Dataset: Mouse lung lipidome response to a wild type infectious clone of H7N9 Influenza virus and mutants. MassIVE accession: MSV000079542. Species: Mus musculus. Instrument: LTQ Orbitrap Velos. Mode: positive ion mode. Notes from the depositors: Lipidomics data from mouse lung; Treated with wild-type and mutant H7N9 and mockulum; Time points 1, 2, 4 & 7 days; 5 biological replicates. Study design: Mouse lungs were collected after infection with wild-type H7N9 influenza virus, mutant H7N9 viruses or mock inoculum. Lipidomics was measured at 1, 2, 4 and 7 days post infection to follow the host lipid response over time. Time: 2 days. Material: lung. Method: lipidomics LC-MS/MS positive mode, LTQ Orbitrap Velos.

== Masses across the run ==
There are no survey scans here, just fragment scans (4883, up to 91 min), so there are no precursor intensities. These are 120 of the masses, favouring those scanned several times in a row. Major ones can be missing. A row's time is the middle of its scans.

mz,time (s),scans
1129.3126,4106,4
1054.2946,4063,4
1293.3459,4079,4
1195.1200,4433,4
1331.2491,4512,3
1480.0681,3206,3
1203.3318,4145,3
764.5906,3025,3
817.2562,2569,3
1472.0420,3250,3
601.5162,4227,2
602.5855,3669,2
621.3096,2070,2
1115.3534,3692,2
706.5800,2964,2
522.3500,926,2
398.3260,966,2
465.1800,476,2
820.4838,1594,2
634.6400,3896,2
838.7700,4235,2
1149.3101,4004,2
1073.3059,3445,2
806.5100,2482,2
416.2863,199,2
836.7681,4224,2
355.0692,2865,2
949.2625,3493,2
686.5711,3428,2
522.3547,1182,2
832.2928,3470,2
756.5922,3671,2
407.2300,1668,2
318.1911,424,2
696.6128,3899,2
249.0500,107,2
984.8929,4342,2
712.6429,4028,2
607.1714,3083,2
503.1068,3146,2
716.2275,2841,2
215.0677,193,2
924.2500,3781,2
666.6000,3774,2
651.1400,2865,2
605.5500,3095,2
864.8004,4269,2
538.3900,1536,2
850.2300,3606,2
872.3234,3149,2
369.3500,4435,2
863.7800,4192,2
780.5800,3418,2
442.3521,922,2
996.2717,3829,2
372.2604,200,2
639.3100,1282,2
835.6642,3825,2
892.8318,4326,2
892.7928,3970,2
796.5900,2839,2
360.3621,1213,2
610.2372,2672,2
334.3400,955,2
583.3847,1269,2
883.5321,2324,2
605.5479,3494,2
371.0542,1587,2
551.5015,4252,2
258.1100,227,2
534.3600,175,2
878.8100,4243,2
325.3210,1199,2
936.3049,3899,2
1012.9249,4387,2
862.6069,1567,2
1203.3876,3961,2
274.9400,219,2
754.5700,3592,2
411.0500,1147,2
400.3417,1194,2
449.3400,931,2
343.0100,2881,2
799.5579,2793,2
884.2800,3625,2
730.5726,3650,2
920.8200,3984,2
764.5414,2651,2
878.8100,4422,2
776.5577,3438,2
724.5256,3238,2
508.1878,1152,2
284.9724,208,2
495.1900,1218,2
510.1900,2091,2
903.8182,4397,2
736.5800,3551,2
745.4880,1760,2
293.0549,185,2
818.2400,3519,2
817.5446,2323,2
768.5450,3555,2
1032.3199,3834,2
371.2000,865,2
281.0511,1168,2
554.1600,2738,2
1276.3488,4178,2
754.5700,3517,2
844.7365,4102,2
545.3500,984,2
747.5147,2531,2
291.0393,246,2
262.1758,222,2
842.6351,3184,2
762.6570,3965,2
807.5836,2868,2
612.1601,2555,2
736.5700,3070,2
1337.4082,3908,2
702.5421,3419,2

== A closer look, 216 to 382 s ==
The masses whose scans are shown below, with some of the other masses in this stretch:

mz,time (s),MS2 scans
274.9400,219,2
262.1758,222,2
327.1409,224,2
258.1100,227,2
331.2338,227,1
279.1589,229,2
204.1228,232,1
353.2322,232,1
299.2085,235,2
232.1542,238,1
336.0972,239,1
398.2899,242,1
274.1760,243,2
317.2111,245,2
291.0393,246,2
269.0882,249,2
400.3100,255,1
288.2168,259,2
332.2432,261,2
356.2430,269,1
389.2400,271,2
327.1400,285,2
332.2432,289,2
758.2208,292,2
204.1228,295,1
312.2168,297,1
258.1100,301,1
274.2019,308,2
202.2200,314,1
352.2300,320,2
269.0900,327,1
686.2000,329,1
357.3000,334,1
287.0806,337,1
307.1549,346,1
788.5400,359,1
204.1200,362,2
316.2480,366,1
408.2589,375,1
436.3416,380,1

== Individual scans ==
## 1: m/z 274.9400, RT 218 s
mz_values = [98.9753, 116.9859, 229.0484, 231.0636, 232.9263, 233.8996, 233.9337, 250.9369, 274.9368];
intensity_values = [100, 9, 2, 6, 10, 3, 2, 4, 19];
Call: Reads as inorganic or metal-containing ion. (p = 0.80)

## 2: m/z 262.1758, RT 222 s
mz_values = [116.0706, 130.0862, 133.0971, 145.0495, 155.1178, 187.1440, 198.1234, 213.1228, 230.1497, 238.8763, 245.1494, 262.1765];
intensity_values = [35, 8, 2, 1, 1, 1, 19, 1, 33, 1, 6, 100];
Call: Ion C11H24N3O4+, likely [M+H]+ of C11H23N3O4; structure open. (p = 0.88). Class: Carboxylic acids and derivatives.
Assigned peaks: 116.0706 C5H10NO2+; 130.0862 C6H12NO2+; 133.0971 C5H13N2O2+; 198.1234 C9H16N3O2+; 230.1497 C10H20N3O3+; 245.1494 C11H21N2O4+; 262.1765 precursor
Possible structures for C11H23N3O4 [M+H]+ (probability): COC(=O)NCCCCNCCCNC(=O)OC (in silico) (0.22); none of these (0.78)

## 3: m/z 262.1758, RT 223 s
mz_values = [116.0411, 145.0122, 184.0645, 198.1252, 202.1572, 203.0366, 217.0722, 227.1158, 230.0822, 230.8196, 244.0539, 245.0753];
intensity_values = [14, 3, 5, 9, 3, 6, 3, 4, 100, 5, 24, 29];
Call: Ion formula probably C11H24N3O4+. A better scan would help confirm this. Some main peaks are unassigned, so the spectrum may be mixed.

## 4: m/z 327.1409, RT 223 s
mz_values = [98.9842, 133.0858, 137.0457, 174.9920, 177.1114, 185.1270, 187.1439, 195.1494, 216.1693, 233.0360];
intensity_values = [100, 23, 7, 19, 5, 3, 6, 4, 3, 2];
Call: Ion formula probably C14H24NaO7+. The call may need more than this one scan. (p = 0.65).
Assigned peaks: 133.0858 C6H13O3+; 177.1114 C8H17O4+

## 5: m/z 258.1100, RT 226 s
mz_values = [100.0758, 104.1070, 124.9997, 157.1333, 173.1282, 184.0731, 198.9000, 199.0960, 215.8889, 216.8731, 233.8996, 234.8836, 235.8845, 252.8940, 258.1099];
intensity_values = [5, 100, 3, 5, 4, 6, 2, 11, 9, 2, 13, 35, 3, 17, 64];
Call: Composition C8H21NO6P+; not identified further. (p = 0.92). Class: Glycerophospholipids.
Assigned peaks: 100.0758 C5H10NO+; 104.1070 C5H14NO+; 184.0731 C5H15NO4P+; 258.1099 precursor

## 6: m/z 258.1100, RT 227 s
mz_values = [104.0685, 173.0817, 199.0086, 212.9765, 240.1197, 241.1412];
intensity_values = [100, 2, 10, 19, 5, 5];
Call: Composition C8H21NO6P+; not identified further. A better scan would help confirm this.

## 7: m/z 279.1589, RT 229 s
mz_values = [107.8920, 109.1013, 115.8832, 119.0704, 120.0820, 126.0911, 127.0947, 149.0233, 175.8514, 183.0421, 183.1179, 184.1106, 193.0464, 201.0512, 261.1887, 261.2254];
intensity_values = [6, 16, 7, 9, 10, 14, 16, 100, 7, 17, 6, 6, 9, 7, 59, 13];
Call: Ion formula probably C16H23O4+.

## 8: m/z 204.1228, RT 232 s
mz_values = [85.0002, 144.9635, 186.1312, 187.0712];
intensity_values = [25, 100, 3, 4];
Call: Ion formula probably C9H18NO4+. Some main peaks are unassigned, so the spectrum may be mixed.

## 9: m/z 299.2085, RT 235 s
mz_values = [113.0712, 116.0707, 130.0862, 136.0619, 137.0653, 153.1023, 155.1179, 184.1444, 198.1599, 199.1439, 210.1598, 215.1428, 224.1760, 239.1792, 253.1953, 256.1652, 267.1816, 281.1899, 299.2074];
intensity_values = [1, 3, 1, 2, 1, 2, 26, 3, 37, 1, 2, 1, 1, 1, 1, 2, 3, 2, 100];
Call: Fragments with one fitting formula: 155.1179 C8H15N2O+, 153.1023 C8H13N2O+, 116.0707 C5H10NO2+.

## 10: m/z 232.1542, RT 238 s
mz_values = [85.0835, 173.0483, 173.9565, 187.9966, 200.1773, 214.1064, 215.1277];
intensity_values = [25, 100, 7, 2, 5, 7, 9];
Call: Ion formula probably C11H22NO4+. Some main peaks are unassigned, so the spectrum may be mixed.

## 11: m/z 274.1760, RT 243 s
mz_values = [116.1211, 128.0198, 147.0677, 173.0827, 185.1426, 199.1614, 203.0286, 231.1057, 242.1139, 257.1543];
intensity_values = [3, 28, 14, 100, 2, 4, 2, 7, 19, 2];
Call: Ion formula probably C12H24N3O4+. A better scan would help confirm this. (p = 0.79).
Assigned peaks: 147.0677 C9H9NO+•; 173.0827 C11H11NO+•

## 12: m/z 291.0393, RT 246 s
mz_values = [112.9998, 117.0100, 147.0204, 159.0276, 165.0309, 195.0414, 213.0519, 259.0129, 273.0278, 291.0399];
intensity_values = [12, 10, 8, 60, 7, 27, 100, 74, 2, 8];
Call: Reads as metal adduct ion. (p = 0.50)

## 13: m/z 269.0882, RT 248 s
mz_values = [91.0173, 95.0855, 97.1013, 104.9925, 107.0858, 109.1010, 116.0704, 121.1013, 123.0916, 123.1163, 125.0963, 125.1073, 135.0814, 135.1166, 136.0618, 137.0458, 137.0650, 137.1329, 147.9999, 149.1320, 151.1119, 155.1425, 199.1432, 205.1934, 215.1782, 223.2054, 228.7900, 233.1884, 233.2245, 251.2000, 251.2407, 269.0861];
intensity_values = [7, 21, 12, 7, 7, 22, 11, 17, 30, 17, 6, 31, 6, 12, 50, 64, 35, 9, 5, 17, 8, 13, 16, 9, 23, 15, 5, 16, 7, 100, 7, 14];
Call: Losses from the precursor: C5H8O4 to 137.0458. Fragments with one fitting formula: 137.0458 C5H5N4O+, 136.0618 C5H6N5+, 125.1073 C7H13N2+, 123.0916 C7H11N2+, 121.1013 C9H13+, 116.0704 C5H10NO2+, 107.0858 C8H11+, 95.0855 C7H11+.

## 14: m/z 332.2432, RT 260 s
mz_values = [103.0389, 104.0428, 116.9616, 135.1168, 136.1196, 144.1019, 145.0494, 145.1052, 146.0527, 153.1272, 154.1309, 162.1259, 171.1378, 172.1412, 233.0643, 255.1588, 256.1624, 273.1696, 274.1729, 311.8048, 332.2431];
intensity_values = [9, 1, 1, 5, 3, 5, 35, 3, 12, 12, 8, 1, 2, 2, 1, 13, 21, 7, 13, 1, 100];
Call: A weak lead: CAR 10:0;O, C17H33NO5, [M+H]+. (p = 0.58).
Assigned peaks: 103.0389 C4H7O3+; 135.1168 C10H15+; 144.1019 C7H14NO2+; 145.0494 C6H9O4+; 153.1272 C10H17O+; 171.1378 C10H19O2+; 255.1588 C14H23O4+; 273.1696 C14H25O5+; 332.2431 precursor

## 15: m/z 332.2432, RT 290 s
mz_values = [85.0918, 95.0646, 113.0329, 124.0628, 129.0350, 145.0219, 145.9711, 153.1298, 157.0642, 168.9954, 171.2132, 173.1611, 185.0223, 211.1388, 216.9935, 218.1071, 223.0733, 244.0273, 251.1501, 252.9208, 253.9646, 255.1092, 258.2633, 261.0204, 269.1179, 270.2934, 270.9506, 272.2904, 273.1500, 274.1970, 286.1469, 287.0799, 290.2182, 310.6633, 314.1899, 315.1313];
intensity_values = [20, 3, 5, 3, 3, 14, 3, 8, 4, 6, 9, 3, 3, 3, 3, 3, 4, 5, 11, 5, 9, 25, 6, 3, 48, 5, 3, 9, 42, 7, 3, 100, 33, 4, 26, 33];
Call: Composition C17H34NO5+; not identified further. A better scan would help confirm this. Some main peaks are unassigned, so the spectrum may be mixed.

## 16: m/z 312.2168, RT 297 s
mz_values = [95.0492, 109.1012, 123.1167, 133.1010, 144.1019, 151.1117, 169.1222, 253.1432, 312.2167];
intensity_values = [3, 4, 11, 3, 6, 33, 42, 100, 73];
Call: Composition C17H30NO4+; not identified further. (p = 0.98). Class: Fatty Acyls.
Assigned peaks: 123.1167 C9H15+; 144.1019 C7H14NO2+; 151.1117 C10H15O+; 169.1222 C10H17O2+; 253.1432 C14H21O4+; 312.2167 precursor

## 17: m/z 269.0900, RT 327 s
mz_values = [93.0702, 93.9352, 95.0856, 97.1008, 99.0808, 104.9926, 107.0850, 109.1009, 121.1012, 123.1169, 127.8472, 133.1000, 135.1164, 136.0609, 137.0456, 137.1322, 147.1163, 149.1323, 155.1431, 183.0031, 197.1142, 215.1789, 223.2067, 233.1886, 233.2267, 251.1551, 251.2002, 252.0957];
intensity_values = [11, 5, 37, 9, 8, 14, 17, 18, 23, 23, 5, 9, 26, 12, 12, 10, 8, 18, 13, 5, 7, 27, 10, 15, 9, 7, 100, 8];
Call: Fragments with one fitting formula: 121.1012 C9H13+, 107.0850 C8H11+, 99.0808 C6H11O+, 95.0856 C7H11+, 93.0702 C7H9+.

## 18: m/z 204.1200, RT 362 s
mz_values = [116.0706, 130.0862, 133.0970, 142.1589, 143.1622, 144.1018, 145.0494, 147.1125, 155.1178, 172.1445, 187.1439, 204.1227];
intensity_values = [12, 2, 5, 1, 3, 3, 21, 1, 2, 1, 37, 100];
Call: Composition C9H18NO4+; not identified further.

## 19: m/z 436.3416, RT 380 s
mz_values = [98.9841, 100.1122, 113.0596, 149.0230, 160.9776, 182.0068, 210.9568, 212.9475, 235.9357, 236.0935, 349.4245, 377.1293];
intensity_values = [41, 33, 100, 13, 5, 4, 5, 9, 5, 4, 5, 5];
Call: Ion formula probably C26H46NO4+. Another ion of the same compound would help confirm this. (p = 0.52).
Assigned peaks: 113.0596 C6H9O2+; 149.0230 C8H5O3+

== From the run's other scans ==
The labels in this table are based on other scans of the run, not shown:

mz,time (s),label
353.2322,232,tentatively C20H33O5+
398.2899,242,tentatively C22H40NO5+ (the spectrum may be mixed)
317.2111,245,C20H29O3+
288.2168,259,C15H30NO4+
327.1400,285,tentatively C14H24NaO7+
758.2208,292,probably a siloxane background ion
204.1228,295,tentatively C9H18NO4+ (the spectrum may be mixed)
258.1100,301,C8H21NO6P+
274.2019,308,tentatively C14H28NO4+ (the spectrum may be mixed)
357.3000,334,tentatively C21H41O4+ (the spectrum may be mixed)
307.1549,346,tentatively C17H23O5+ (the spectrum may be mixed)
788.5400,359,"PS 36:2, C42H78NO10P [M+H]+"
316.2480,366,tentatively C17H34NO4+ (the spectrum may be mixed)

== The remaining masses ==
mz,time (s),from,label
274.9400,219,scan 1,probably an inorganic or metal-containing ion
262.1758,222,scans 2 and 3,probably C11H23N3O4 [M+H]+
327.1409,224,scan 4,tentatively C14H24NaO7+
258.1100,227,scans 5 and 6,C8H21NO6P+
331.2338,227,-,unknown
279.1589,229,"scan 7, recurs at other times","tentatively C16H23O4+ (perhaps background, or a peak's tail)"
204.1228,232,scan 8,tentatively C9H18NO4+ (the spectrum may be mixed)
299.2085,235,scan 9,unknown
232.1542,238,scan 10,tentatively C11H22NO4+ (the spectrum may be mixed)
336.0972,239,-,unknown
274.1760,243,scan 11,tentatively C12H24N3O4+
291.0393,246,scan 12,probably a metal adduct ion
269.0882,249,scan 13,unknown
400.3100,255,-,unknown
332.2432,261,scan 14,"tentatively CAR 10:0;O, C17H33NO5 [M+H]+"
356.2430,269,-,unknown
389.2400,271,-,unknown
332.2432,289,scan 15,probably C17H34NO5+ (the spectrum may be mixed)
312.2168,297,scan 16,C17H30NO4+
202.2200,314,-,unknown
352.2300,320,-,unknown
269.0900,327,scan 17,unknown
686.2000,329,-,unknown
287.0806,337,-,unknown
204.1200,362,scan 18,probably C9H18NO4+
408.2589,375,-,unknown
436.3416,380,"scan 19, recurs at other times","tentatively C26H46NO4+ (perhaps background, or a peak's tail)"